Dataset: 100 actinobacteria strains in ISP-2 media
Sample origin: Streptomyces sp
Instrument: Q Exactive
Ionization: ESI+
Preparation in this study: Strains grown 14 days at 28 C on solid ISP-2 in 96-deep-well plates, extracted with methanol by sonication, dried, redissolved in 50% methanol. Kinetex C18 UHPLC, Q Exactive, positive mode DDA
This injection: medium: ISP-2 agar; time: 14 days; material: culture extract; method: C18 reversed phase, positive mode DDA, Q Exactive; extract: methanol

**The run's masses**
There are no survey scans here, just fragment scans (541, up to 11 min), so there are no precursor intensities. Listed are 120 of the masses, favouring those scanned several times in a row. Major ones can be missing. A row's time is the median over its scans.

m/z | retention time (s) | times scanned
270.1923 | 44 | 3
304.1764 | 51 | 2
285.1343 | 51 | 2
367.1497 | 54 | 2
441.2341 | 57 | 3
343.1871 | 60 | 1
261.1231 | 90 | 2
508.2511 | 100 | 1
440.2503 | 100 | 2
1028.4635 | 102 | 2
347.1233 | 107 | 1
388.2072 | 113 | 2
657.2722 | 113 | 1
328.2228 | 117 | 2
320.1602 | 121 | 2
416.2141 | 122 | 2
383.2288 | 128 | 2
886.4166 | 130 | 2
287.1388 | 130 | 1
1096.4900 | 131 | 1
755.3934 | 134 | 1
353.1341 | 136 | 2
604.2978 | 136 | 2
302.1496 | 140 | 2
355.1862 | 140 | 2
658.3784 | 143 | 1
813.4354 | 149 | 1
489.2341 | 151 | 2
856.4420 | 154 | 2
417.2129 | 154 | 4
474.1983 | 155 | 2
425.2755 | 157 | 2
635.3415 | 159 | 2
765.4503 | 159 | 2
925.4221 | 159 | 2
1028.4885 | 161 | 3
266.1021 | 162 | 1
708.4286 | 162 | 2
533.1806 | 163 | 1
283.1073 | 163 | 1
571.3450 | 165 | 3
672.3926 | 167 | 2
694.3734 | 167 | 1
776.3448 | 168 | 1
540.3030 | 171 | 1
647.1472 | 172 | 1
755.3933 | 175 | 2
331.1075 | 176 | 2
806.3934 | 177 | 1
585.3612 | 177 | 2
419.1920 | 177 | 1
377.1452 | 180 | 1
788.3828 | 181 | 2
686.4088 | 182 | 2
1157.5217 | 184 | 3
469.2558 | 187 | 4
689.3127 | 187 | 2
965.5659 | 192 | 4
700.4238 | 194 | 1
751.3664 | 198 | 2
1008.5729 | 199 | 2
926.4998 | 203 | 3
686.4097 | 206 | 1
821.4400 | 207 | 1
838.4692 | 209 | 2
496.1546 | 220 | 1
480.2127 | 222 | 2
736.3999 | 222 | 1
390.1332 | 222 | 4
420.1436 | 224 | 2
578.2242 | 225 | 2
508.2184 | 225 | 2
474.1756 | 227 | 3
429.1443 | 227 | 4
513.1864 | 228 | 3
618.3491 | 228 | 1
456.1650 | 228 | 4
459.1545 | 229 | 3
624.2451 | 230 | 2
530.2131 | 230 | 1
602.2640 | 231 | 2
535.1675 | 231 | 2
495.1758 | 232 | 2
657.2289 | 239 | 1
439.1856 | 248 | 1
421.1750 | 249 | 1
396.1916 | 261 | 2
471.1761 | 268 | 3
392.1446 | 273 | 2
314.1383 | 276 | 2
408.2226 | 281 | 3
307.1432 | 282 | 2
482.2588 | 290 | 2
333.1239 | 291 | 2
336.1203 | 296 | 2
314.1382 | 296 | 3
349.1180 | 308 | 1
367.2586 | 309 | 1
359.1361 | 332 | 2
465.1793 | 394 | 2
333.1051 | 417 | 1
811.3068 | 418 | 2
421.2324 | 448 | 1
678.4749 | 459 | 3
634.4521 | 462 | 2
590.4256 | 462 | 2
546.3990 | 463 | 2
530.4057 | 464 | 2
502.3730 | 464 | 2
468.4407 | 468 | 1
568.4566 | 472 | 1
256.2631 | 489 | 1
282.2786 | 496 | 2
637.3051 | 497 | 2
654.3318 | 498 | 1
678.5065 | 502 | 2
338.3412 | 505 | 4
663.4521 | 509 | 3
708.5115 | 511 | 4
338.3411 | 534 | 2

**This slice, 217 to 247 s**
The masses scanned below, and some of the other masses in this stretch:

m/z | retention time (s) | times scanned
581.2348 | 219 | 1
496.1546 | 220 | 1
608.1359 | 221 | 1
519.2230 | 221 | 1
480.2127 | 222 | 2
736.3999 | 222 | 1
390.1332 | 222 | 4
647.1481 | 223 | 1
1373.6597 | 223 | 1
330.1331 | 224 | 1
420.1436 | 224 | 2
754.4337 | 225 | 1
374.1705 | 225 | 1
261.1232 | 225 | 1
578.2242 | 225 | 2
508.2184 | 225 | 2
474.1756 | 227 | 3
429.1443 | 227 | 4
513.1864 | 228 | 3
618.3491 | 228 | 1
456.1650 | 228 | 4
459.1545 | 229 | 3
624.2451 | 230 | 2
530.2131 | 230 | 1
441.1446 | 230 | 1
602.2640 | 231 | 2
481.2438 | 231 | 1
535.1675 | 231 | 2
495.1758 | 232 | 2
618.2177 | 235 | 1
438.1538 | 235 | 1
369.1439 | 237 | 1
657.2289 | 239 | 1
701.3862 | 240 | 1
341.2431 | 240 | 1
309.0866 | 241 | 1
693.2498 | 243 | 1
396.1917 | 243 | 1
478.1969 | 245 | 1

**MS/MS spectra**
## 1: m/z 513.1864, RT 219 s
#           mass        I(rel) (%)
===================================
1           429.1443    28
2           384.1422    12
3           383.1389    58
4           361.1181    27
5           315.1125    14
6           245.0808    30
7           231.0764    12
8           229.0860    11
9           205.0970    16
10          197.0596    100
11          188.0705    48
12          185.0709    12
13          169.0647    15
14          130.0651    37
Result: C26H29N2O9+; most likely C26H28N2O9 as [M+H]+. No structure assigned.
Peak assignments: 429.1443 C25H21N2O5+; 383.1389 C24H19N2O3+; 361.1181 C21H17N2O4+; 315.1125 C20H15N2O2+; 245.0808 C14H13O4+; 231.0764 C12H11N2O3+; 229.0860 C14H13O3+; 205.0970 C11H13N2O2+; 197.0596 C13H9O2+; 188.0705 C11H10NO2+; 185.0709 C11H9N2O+; 169.0647 C12H9O+; 130.0651 C9H8N+

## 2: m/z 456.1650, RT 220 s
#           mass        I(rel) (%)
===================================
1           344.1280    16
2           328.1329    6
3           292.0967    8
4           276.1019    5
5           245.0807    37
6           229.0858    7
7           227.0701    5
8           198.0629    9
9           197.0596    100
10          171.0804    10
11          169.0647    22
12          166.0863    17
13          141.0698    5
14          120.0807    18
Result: Ion formula C24H26NO8+; adduct and structure open. Class: Carboxylic acids and derivatives.
Peak assignments: 344.1280 C22H18NO3+; 328.1329 C22H18NO2+; 292.0967 C18H14NO3+; 276.1019 C18H14NO2+; 245.0807 C14H13O4+; 229.0858 C14H13O3+; 227.0701 C14H11O3+; 197.0596 C13H9O2+; 171.0804 C12H11O+; 169.0647 C12H9O+; 166.0863 C9H12NO2+; 141.0698 C11H9+; 120.0807 C8H10N+

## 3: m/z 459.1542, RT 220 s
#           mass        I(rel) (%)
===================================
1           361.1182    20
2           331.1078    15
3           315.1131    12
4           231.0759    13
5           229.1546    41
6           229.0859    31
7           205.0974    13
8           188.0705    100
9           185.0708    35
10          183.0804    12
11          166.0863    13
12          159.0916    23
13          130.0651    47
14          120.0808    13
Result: C26H23N2O6+; most likely C26H22N2O6 as [M+H]+. No structure assigned.
Peak assignments: 361.1182 C21H17N2O4+ (C5H6O2 lost); 331.1078 C20H15N2O3+; 315.1131 C20H15N2O2+; 231.0759 C12H11N2O3+; 229.0859 C14H13O3+; 205.0974 C11H13N2O2+; 188.0705 C11H10NO2+; 185.0708 C11H9N2O+; 183.0804 C13H11O+; 166.0863 C9H12NO2+; 159.0916 C10H11N2+; 130.0651 C9H8N+; 120.0808 C8H10N+

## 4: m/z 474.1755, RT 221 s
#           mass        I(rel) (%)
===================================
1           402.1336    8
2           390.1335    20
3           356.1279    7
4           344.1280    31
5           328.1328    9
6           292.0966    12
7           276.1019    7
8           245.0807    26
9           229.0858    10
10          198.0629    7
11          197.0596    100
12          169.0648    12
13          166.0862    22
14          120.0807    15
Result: C24H28NO9+; most likely C24H27NO9 as [M+H]+. No structure assigned.
Peak assignments: 402.1336 C24H20NO5+; 390.1335 C23H20NO5+; 356.1279 C23H18NO3+; 344.1280 C22H18NO3+; 328.1328 C22H18NO2+; 292.0966 C18H14NO3+; 276.1019 C18H14NO2+; 245.0807 C14H13O4+; 229.0858 C14H13O3+; 197.0596 C13H9O2+; 169.0648 C12H9O+; 166.0862 C9H12NO2+; 120.0807 C8H10N+

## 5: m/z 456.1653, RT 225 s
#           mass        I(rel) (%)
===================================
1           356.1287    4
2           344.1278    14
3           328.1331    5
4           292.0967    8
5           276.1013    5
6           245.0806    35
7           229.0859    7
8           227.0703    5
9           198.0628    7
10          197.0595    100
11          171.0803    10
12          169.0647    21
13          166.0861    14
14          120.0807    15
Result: Appears at about the same time as scan 4, and the two masses fit one molecule, C24H27NO9, as [M+H]+ there and [M+H-H2O]+ here. The ion is then C24H26NO8+.
Peak assignments: 356.1287 C23H18NO3+; 344.1278 C22H18NO3+; 328.1331 C22H18NO2+; 292.0967 C18H14NO3+; 276.1013 C18H14NO2+; 245.0806 C14H13O4+; 229.0859 C14H13O3+; 227.0703 C14H11O3+; 197.0595 C13H9O2+; 171.0803 C12H11O+; 169.0647 C12H9O+; 166.0861 C9H12NO2+; 120.0807 C8H10N+

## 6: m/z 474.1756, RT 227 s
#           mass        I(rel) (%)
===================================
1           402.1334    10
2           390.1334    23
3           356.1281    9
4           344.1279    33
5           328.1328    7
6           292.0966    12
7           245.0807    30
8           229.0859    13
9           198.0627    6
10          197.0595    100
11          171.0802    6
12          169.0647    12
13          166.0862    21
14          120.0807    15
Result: C24H28NO9+; most likely C24H27NO9 as [M+H]+. No structure assigned.
Peak assignments: 402.1334 C24H20NO5+; 390.1334 C23H20NO5+; 356.1281 C23H18NO3+; 344.1279 C22H18NO3+; 328.1328 C22H18NO2+; 292.0966 C18H14NO3+; 245.0807 C14H13O4+; 229.0859 C14H13O3+; 197.0595 C13H9O2+; 171.0802 C12H11O+; 169.0647 C12H9O+; 166.0862 C9H12NO2+; 120.0807 C8H10N+

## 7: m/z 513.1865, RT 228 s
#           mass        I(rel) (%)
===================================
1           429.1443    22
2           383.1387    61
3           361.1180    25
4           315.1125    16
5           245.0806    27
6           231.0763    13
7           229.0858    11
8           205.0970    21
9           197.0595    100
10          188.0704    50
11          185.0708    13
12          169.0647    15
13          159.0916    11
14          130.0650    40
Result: C26H29N2O9+; most likely C26H28N2O9 as [M+H]+. No structure assigned. Class: Carboxylic acids and derivatives.
Peak assignments: 429.1443 C25H21N2O5+; 383.1387 C24H19N2O3+; 361.1180 C21H17N2O4+; 315.1125 C20H15N2O2+; 245.0806 C14H13O4+; 231.0763 C12H11N2O3+; 229.0858 C14H13O3+; 205.0970 C11H13N2O2+; 197.0595 C13H9O2+; 188.0704 C11H10NO2+; 185.0708 C11H9N2O+; 169.0647 C12H9O+; 159.0916 C10H11N2+; 130.0650 C9H8N+

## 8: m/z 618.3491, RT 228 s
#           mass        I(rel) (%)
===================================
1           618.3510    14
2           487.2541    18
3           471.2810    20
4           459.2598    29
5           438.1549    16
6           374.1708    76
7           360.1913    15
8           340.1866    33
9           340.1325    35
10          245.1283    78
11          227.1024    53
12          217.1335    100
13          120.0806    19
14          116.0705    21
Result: C31H48N5O8+; most likely C31H47N5O8 as [M+H]+. No structure assigned. Class: Polypeptides.
Peak assignments: 618.3510 C31H48N5O8+ (precursor); 487.2541 C25H35N4O6+; 471.2810 C22H39N4O7+; 459.2598 C24H35N4O5+; 374.1708 C19H24N3O5+; 360.1913 C19H26N3O4+; 340.1866 C16H26N3O5+; 245.1283 C14H17N2O2+; 227.1024 C10H15N2O4+; 217.1335 C13H17N2O+; 120.0806 C8H10N+; 116.0705 C5H10NO2+

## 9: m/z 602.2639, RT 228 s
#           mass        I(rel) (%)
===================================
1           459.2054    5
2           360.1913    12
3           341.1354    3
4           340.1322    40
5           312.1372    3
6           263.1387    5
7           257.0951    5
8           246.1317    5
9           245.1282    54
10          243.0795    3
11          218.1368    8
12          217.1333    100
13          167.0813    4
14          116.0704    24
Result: C29H40N5O7S+; most likely C29H39N5O7S as [M+H]+. No structure assigned.
Structure candidates for C29H39N5O7S [M+H]+, most likely first: 22% CSCCC(NC(=O)C1CCC(=O)N1)C(=O)N1CCCC1C(=O)NC(Cc1ccccc1)C(=O)N1CCCC1C(=O)O (in silico); 78% not listed
Peak assignments: 459.2054 C23H31N4O4S+; 340.1322 C15H22N3O4S+; 263.1387 C14H19N2O3+; 245.1282 C14H17N2O2+; 217.1333 C13H17N2O+; 116.0704 C5H10NO2+

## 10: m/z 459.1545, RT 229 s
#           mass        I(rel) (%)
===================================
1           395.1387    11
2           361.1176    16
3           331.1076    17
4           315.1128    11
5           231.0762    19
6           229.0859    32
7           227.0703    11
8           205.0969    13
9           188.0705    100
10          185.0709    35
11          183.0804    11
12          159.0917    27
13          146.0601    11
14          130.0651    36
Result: C26H23N2O6+; most likely C26H22N2O6 as [M+H]+. No structure assigned.
Peak assignments: 395.1387 C25H19N2O3+ (CH2O2 + H2O lost); 361.1176 C21H17N2O4+ (C5H6O2 lost); 331.1076 C20H15N2O3+; 315.1128 C20H15N2O2+; 231.0762 C12H11N2O3+; 229.0859 C14H13O3+; 227.0703 C14H11O3+; 205.0969 C11H13N2O2+; 188.0705 C11H10NO2+; 185.0709 C11H9N2O+; 183.0804 C13H11O+; 159.0917 C10H11N2+; 146.0601 C9H8NO+; 130.0651 C9H8N+

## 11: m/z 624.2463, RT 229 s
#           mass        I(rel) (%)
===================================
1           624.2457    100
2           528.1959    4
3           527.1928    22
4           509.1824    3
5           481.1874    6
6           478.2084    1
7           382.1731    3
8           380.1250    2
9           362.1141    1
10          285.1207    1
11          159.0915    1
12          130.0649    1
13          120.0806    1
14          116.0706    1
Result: Appears at about the same time as scan 9, and together they fit one molecule, C29H39N5O7S, as [M+H]+ there and [M+Na]+ here. The ion is then C29H39N5NaO7S+.
Peak assignments: 624.2457 C29H39N5NaO7S+ (precursor); 116.0706 C5H10NO2+

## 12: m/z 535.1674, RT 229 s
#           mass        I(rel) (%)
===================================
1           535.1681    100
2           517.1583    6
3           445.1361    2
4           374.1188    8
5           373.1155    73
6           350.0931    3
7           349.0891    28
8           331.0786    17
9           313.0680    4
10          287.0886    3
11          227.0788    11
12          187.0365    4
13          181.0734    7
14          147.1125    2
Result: Elutes with scan 1, and together they fit one molecule, C26H28N2O9, as [M+H]+ there and [M+Na]+ here. The ion is then C26H28N2NaO9+.
Peak assignments: 535.1681 C26H28N2NaO9+ (precursor); 517.1583 C26H26N2NaO8+ (H2O lost); 373.1155 C20H18N2NaO4+; 349.0891 C15H18NaO8+; 227.0788 C11H12N2NaO2+; 187.0365 C9H8NaO3+; 181.0734 C10H10N2Na+

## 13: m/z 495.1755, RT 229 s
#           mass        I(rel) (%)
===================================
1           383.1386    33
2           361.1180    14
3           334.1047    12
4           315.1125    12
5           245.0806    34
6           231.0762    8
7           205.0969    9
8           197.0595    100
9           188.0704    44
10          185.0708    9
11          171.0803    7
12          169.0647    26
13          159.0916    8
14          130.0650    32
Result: Comes out with scan 1, and the two masses fit one molecule, C26H28N2O9, as [M+H]+ there and [M+H-H2O]+ here. The ion is then C26H27N2O8+.
Peak assignments: 383.1386 C24H19N2O3+; 361.1180 C21H17N2O4+; 334.1047 C17H18O7+•; 315.1125 C20H15N2O2+; 245.0806 C14H13O4+; 231.0762 C12H11N2O3+; 205.0969 C11H13N2O2+; 197.0595 C13H9O2+; 188.0704 C11H10NO2+; 185.0708 C11H9N2O+; 171.0803 C12H11O+; 169.0647 C12H9O+; 159.0916 C10H11N2+; 130.0650 C9H8N+

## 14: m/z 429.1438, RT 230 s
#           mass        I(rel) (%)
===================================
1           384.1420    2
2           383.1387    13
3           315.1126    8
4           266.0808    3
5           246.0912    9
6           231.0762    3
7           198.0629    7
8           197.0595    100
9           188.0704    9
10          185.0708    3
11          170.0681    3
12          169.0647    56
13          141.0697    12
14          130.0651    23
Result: C25H21N2O5+; most likely C25H20N2O5 as [M+H]+. No structure assigned.
Peak assignments: 383.1387 C24H19N2O3+ (CH2O2 lost); 315.1126 C20H15N2O2+; 246.0912 C17H12NO+; 197.0595 C13H9O2+; 188.0704 C11H10NO2+; 169.0647 C12H9O+; 141.0697 C11H9+; 130.0651 C9H8N+

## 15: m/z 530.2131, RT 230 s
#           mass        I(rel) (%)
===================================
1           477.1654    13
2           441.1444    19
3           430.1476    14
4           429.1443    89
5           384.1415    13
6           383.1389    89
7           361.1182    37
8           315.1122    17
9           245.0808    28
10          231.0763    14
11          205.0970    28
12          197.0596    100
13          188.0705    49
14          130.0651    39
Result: Comes out with scan 1, and together they fit one molecule, C26H28N2O9, as [M+H]+ there and [M+NH4]+ here. That would make the ion C26H32N3O9+.
Peak assignments: 477.1654 C26H25N2O7+ (2 H2O + NH3 lost); 441.1444 C26H21N2O5+; 429.1443 C25H21N2O5+; 383.1389 C24H19N2O3+; 245.0808 C14H13O4+; 231.0763 C12H11N2O3+; 205.0970 C11H13N2O2+; 197.0596 C13H9O2+; 188.0705 C11H10NO2+; 130.0651 C9H8N+

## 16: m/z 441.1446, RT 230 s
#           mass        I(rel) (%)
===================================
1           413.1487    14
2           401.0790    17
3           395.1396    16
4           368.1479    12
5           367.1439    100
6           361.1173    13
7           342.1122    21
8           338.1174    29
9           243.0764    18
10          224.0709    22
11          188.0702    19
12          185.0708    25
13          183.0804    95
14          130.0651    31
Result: Elutes with scan 3, and the two masses fit one molecule, C26H22N2O6, as [M+H]+ there and [M+H-H2O]+ here. So this ion is probably C26H21N2O5+.
Peak assignments: 413.1487 C25H21N2O4+ (CO lost); 395.1396 C25H19N2O3+ (CH2O2 lost); 367.1439 C24H19N2O2+ (C2H2O3 lost); 361.1173 C21H17N2O4+ (C5H4O lost); 342.1122 C22H16NO3+ (C4H5NO2 lost); 338.1174 C23H16NO2+; 243.0764 C13H11N2O3+; 224.0709 C14H10NO2+; 188.0702 C11H10NO2+; 185.0708 C11H9N2O+; 183.0804 C13H11O+; 130.0651 C9H8N+

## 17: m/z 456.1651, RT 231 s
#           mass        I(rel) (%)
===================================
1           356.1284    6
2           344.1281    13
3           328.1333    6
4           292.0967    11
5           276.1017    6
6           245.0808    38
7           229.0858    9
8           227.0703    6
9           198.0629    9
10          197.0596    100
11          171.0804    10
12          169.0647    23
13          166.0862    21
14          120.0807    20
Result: Comes out with scan 4, and the two masses fit one molecule, C24H27NO9, as [M+H]+ there and [M+H-H2O]+ here. So this ion is probably C24H26NO8+.
Peak assignments: 356.1284 C23H18NO3+; 344.1281 C22H18NO3+; 328.1333 C22H18NO2+; 292.0967 C18H14NO3+; 276.1017 C18H14NO2+; 245.0808 C14H13O4+; 229.0858 C14H13O3+; 227.0703 C14H11O3+; 197.0596 C13H9O2+; 171.0804 C12H11O+; 169.0647 C12H9O+; 166.0862 C9H12NO2+; 120.0807 C8H10N+

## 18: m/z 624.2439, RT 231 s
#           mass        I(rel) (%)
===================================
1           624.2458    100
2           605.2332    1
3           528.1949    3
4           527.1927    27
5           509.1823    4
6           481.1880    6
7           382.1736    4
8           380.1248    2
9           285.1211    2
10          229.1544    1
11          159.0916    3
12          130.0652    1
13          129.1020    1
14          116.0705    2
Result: Elutes with scan 9, and together they fit one molecule, C29H39N5O7S, as [M+H]+ there and [M+Na]+ here. The ion is then C29H39N5NaO7S+.
Peak assignments: 624.2458 C29H39N5NaO7S+ (precursor); 285.1211 C14H18N2NaO3+; 229.1544 C11H21N2O3+; 159.0916 C10H11N2+; 130.0652 C9H8N+; 129.1020 C6H13N2O+; 116.0705 C5H10NO2+

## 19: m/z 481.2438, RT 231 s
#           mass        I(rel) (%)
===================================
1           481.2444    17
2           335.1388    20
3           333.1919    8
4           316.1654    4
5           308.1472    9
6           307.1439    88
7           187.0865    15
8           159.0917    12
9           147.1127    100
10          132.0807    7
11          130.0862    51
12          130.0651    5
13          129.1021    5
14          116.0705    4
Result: By mass alone: 159.0917 C10H11N2+, 147.1127 C6H15N2O2+, 132.0807 C9H10N+, 130.0651 C9H8N+. Tentative formulas, best first: C26H33N4O5+, score 0.20.

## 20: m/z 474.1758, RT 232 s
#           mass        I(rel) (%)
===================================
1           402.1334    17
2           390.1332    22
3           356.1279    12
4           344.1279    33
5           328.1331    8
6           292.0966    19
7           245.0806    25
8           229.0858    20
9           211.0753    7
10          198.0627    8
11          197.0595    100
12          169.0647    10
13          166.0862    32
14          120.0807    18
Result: C24H28NO9+; most likely C24H27NO9 as [M+H]+. No structure assigned.
Peak assignments: 402.1334 C24H20NO5+; 390.1332 C23H20NO5+; 356.1279 C23H18NO3+; 344.1279 C22H18NO3+; 328.1331 C22H18NO2+; 292.0966 C18H14NO3+; 245.0806 C14H13O4+; 229.0858 C14H13O3+; 211.0753 C14H11O2+; 197.0595 C13H9O2+; 169.0647 C12H9O+; 166.0862 C9H12NO2+; 120.0807 C8H10N+

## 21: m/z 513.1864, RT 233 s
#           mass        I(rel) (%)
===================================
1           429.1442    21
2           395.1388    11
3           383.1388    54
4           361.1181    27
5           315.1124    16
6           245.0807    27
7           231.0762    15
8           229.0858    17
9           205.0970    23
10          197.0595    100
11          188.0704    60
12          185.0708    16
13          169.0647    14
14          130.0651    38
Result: C26H29N2O9+; most likely C26H28N2O9 as [M+H]+. No structure assigned. Class: Carboxylic acids and derivatives.
Peak assignments: 429.1442 C25H21N2O5+; 395.1388 C25H19N2O3+; 383.1388 C24H19N2O3+; 361.1181 C21H17N2O4+; 315.1124 C20H15N2O2+; 245.0807 C14H13O4+; 231.0762 C12H11N2O3+; 229.0858 C14H13O3+; 205.0970 C11H13N2O2+; 197.0595 C13H9O2+; 188.0704 C11H10NO2+; 185.0708 C11H9N2O+; 169.0647 C12H9O+; 130.0651 C9H8N+

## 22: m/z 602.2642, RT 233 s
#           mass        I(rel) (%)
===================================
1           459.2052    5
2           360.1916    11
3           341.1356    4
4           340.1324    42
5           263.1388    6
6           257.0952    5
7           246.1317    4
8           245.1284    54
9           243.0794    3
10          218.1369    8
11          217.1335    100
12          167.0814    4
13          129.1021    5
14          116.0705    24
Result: C29H40N5O7S+; most likely C29H39N5O7S as [M+H]+. No structure assigned.
Structure candidates for C29H39N5O7S [M+H]+, most likely first: 22% CSCCC(NC(=O)C1CCC(=O)N1)C(=O)N1CCCC1C(=O)NC(Cc1ccccc1)C(=O)N1CCCC1C(=O)O (in silico); 78% not listed
Peak assignments: 340.1324 C15H22N3O4S+; 263.1388 C14H19N2O3+; 245.1284 C14H17N2O2+; 217.1335 C13H17N2O+; 167.0814 C8H11N2O2+; 129.1021 C6H13N2O+; 116.0705 C5H10NO2+

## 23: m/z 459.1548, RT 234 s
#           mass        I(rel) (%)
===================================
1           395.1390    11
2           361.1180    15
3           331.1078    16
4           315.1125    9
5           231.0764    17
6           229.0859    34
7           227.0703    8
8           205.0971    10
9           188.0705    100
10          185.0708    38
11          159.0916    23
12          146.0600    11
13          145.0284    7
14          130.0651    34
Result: C26H23N2O6+; most likely C26H22N2O6 as [M+H]+. No structure assigned.
Peak assignments: 395.1390 C25H19N2O3+ (CH2O2 + H2O lost); 361.1180 C21H17N2O4+ (C5H6O2 lost); 331.1078 C20H15N2O3+; 315.1125 C20H15N2O2+; 231.0764 C12H11N2O3+; 229.0859 C14H13O3+; 227.0703 C14H11O3+; 205.0971 C11H13N2O2+; 188.0705 C11H10NO2+; 185.0708 C11H9N2O+; 159.0916 C10H11N2+; 146.0600 C9H8NO+; 145.0284 C9H5O2+; 130.0651 C9H8N+

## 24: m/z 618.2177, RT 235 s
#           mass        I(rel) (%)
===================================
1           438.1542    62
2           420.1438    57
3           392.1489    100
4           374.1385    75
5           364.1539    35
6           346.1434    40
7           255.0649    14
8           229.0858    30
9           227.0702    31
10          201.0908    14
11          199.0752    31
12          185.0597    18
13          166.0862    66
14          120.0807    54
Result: C30H36NO13+; most likely C30H35NO13 as [M+H]+. No structure assigned.
Peak assignments: 438.1542 C24H24NO7+; 420.1438 C24H22NO6+; 392.1489 C23H22NO5+; 374.1385 C23H20NO4+; 364.1539 C22H22NO4+; 346.1434 C22H20NO3+; 255.0649 C15H11O4+; 229.0858 C14H13O3+; 227.0702 C14H11O3+; 201.0908 C13H13O2+; 199.0752 C13H11O2+; 185.0597 C12H9O2+; 166.0862 C9H12NO2+; 120.0807 C8H10N+

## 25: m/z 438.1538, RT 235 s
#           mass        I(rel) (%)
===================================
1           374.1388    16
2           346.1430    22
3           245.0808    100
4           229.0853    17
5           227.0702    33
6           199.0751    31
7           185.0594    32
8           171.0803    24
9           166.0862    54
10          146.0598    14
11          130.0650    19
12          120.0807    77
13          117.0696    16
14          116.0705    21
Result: C24H24NO7+; most likely C24H23NO7 as [M+H]+. No structure assigned. Class: Carboxylic acids and derivatives.
Peak assignments: 374.1388 C23H20NO4+ (CH2O2 + H2O lost); 346.1430 C22H20NO3+ (C2H4O4 lost); 245.0808 C14H13O4+; 229.0853 C14H13O3+; 227.0702 C14H11O3+; 199.0751 C13H11O2+; 185.0594 C12H9O2+; 171.0803 C12H11O+; 166.0862 C9H12NO2+; 146.0598 C9H8NO+; 130.0650 C9H8N+; 120.0807 C8H10N+; 117.0696 C9H9+; 116.0705 C5H10NO2+

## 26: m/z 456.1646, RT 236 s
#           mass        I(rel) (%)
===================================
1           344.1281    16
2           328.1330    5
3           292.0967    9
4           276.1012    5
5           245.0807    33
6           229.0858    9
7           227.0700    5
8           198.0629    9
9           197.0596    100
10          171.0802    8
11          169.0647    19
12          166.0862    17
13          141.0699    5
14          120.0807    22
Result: This mass peaks at the same time as that of scan 4, and together they fit one molecule, C24H27NO9, as [M+H]+ there and [M+H-H2O]+ here. So this ion is probably C24H26NO8+.
Peak assignments: 344.1281 C22H18NO3+; 328.1330 C22H18NO2+; 292.0967 C18H14NO3+; 276.1012 C18H14NO2+; 245.0807 C14H13O4+; 229.0858 C14H13O3+; 227.0700 C14H11O3+; 197.0596 C13H9O2+; 171.0802 C12H11O+; 169.0647 C12H9O+; 166.0862 C9H12NO2+; 141.0699 C11H9+; 120.0807 C8H10N+

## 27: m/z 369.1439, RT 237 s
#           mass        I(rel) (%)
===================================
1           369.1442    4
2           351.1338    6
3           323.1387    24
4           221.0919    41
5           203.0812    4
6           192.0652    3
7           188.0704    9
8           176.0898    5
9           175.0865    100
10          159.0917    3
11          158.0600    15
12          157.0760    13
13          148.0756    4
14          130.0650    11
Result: C20H21N2O5+; most likely C20H20N2O5 as [M+H]+. No structure assigned. Class: Carboxylic acids and derivatives.
Peak assignments: 369.1442 C20H21N2O5+ (precursor); 351.1338 C20H19N2O4+ (H2O lost); 323.1387 C19H19N2O3+ (CH2O2 lost); 221.0919 C11H13N2O3+; 203.0812 C11H11N2O2+; 188.0704 C11H10NO2+; 175.0865 C10H11N2O+; 158.0600 C10H8NO+; 157.0760 C10H9N2+; 148.0756 C9H10NO+; 130.0650 C9H8N+

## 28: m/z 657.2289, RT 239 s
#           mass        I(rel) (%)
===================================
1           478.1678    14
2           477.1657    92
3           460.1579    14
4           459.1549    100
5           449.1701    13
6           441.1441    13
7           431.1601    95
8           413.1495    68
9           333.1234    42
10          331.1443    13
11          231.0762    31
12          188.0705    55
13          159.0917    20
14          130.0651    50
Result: Precursor loses C6H12O6 to 477.1657, C12H20O10 to 333.1234. By mass alone: 159.0917 C10H11N2+, 130.0651 C9H8N+.

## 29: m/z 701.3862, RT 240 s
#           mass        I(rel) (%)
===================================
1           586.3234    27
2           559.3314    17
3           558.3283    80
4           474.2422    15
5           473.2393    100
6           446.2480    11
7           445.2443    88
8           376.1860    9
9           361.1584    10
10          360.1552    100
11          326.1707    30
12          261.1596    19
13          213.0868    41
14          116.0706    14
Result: Best ion formula, uncertain: C35H53N6O9+.
Peak assignments: 586.3234 C30H44N5O7+; 558.3283 C29H44N5O6+; 473.2393 C24H33N4O6+; 376.1860 C19H26N3O5+; 360.1552 C18H22N3O5+; 326.1707 C15H24N3O5+; 261.1596 C15H21N2O2+; 213.0868 C9H13N2O4+; 116.0706 C5H10NO2+

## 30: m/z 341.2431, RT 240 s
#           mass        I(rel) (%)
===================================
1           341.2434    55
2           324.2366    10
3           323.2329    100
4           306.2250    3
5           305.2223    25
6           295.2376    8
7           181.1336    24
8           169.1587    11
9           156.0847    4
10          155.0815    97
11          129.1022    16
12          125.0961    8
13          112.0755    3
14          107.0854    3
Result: C18H33N2O4+; most likely C18H32N2O4 as [M+H]+. No structure assigned.
Peak assignments: 341.2434 C18H33N2O4+ (precursor); 323.2329 C18H31N2O3+ (H2O lost); 305.2223 C18H29N2O2+ (2 H2O lost); 295.2376 C17H31N2O2+ (CH2O2 lost); 181.1336 C10H17N2O+; 169.1587 C11H21O+; 155.0815 C7H11N2O2+; 129.1022 C6H13N2O+; 125.0961 C8H13O+

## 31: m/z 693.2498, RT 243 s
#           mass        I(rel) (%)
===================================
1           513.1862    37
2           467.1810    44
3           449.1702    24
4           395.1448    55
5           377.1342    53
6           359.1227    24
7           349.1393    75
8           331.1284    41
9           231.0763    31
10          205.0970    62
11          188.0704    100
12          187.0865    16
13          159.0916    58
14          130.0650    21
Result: Precursor loses C6H12O6 to 513.1862. By mass alone: 159.0916 C10H11N2+, 130.0650 C9H8N+. Tentative formulas, best first: C32H41N2O15+, score 0.25.

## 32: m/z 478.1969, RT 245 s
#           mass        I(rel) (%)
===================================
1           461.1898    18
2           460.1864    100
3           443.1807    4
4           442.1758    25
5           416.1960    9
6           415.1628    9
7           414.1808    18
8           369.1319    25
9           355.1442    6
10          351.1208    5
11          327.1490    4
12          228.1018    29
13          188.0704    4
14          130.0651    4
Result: Best ion formula, uncertain: C26H28N3O6+.
Peak assignments: 460.1864 C26H26N3O5+ (H2O lost); 442.1758 C26H24N3O4+ (2 H2O lost); 416.1960 C25H26N3O3+ (CH2O3 lost); 414.1808 C25H24N3O3+ (CH2O2 + H2O lost); 355.1442 C23H19N2O2+; 228.1018 C14H14NO2+

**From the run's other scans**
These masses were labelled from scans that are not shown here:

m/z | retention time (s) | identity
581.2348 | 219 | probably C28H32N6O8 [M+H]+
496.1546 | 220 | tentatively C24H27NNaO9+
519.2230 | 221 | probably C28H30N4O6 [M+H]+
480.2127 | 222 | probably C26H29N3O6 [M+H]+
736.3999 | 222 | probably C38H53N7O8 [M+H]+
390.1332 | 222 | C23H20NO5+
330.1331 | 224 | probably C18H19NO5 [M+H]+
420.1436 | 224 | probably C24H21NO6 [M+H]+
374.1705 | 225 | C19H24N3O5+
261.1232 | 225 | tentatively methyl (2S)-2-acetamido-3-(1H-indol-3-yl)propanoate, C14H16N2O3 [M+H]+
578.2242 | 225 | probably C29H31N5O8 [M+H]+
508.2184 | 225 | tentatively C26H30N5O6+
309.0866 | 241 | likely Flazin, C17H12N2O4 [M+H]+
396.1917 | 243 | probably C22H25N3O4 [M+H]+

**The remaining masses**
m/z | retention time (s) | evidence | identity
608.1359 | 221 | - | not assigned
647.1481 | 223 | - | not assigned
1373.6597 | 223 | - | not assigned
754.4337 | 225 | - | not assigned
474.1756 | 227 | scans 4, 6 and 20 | probably C24H27NO9 [M+H]+
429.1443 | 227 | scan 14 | probably C25H20N2O5 [M+H]+
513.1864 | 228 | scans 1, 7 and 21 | probably C26H28N2O9 [M+H]+
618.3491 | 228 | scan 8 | probably C31H47N5O8 [M+H]+
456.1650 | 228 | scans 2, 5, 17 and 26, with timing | probably [M+H-H2O]+ of the molecule that gives 474.1756 (C24H27NO9)
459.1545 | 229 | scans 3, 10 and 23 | probably C26H22N2O6 [M+H]+
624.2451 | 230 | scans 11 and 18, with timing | probably [M+Na]+ of the molecule that gives 602.2640 (C29H39N5O7S)
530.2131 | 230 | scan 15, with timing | probably [M+NH4]+ of the molecule that gives 513.1864 (C26H28N2O9)
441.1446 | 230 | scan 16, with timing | probably [M+H-H2O]+ of the molecule that gives 459.1545 (C26H22N2O6)
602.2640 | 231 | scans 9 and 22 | probably C29H39N5O7S [M+H]+
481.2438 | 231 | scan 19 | not assigned
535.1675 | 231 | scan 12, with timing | probably [M+Na]+ of the molecule that gives 513.1864 (C26H28N2O9)
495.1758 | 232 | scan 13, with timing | probably [M+H-H2O]+ of the molecule that gives 513.1864 (C26H28N2O9)
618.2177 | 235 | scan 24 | probably C30H35NO13 [M+H]+
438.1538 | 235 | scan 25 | probably C24H23NO7 [M+H]+
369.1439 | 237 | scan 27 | probably C20H20N2O5 [M+H]+
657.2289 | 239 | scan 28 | not assigned
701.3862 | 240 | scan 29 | tentatively C35H53N6O9+
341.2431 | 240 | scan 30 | probably C18H32N2O4 [M+H]+
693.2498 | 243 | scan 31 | not assigned
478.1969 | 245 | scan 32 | tentatively C26H28N3O6+

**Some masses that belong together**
- At 227 s, 2 masses probably come from one molecule, C24H27NO9: 474.1756 [M+H]+ and 456.1650 [M+H-H2O]+.
- At 228 s, 4 masses probably come from one molecule, C26H28N2O9: 513.1864 [M+H]+, 535.1675 [M+Na]+, 530.2131 [M+NH4]+ and 495.1758 [M+H-H2O]+.
- At 229 s, 2 masses probably come from one molecule, C26H22N2O6: 459.1545 [M+H]+ and 441.1446 [M+H-H2O]+.
- At 231 s, 2 masses probably come from one molecule, C29H39N5O7S: 602.2640 [M+H]+ and 624.2451 [M+Na]+.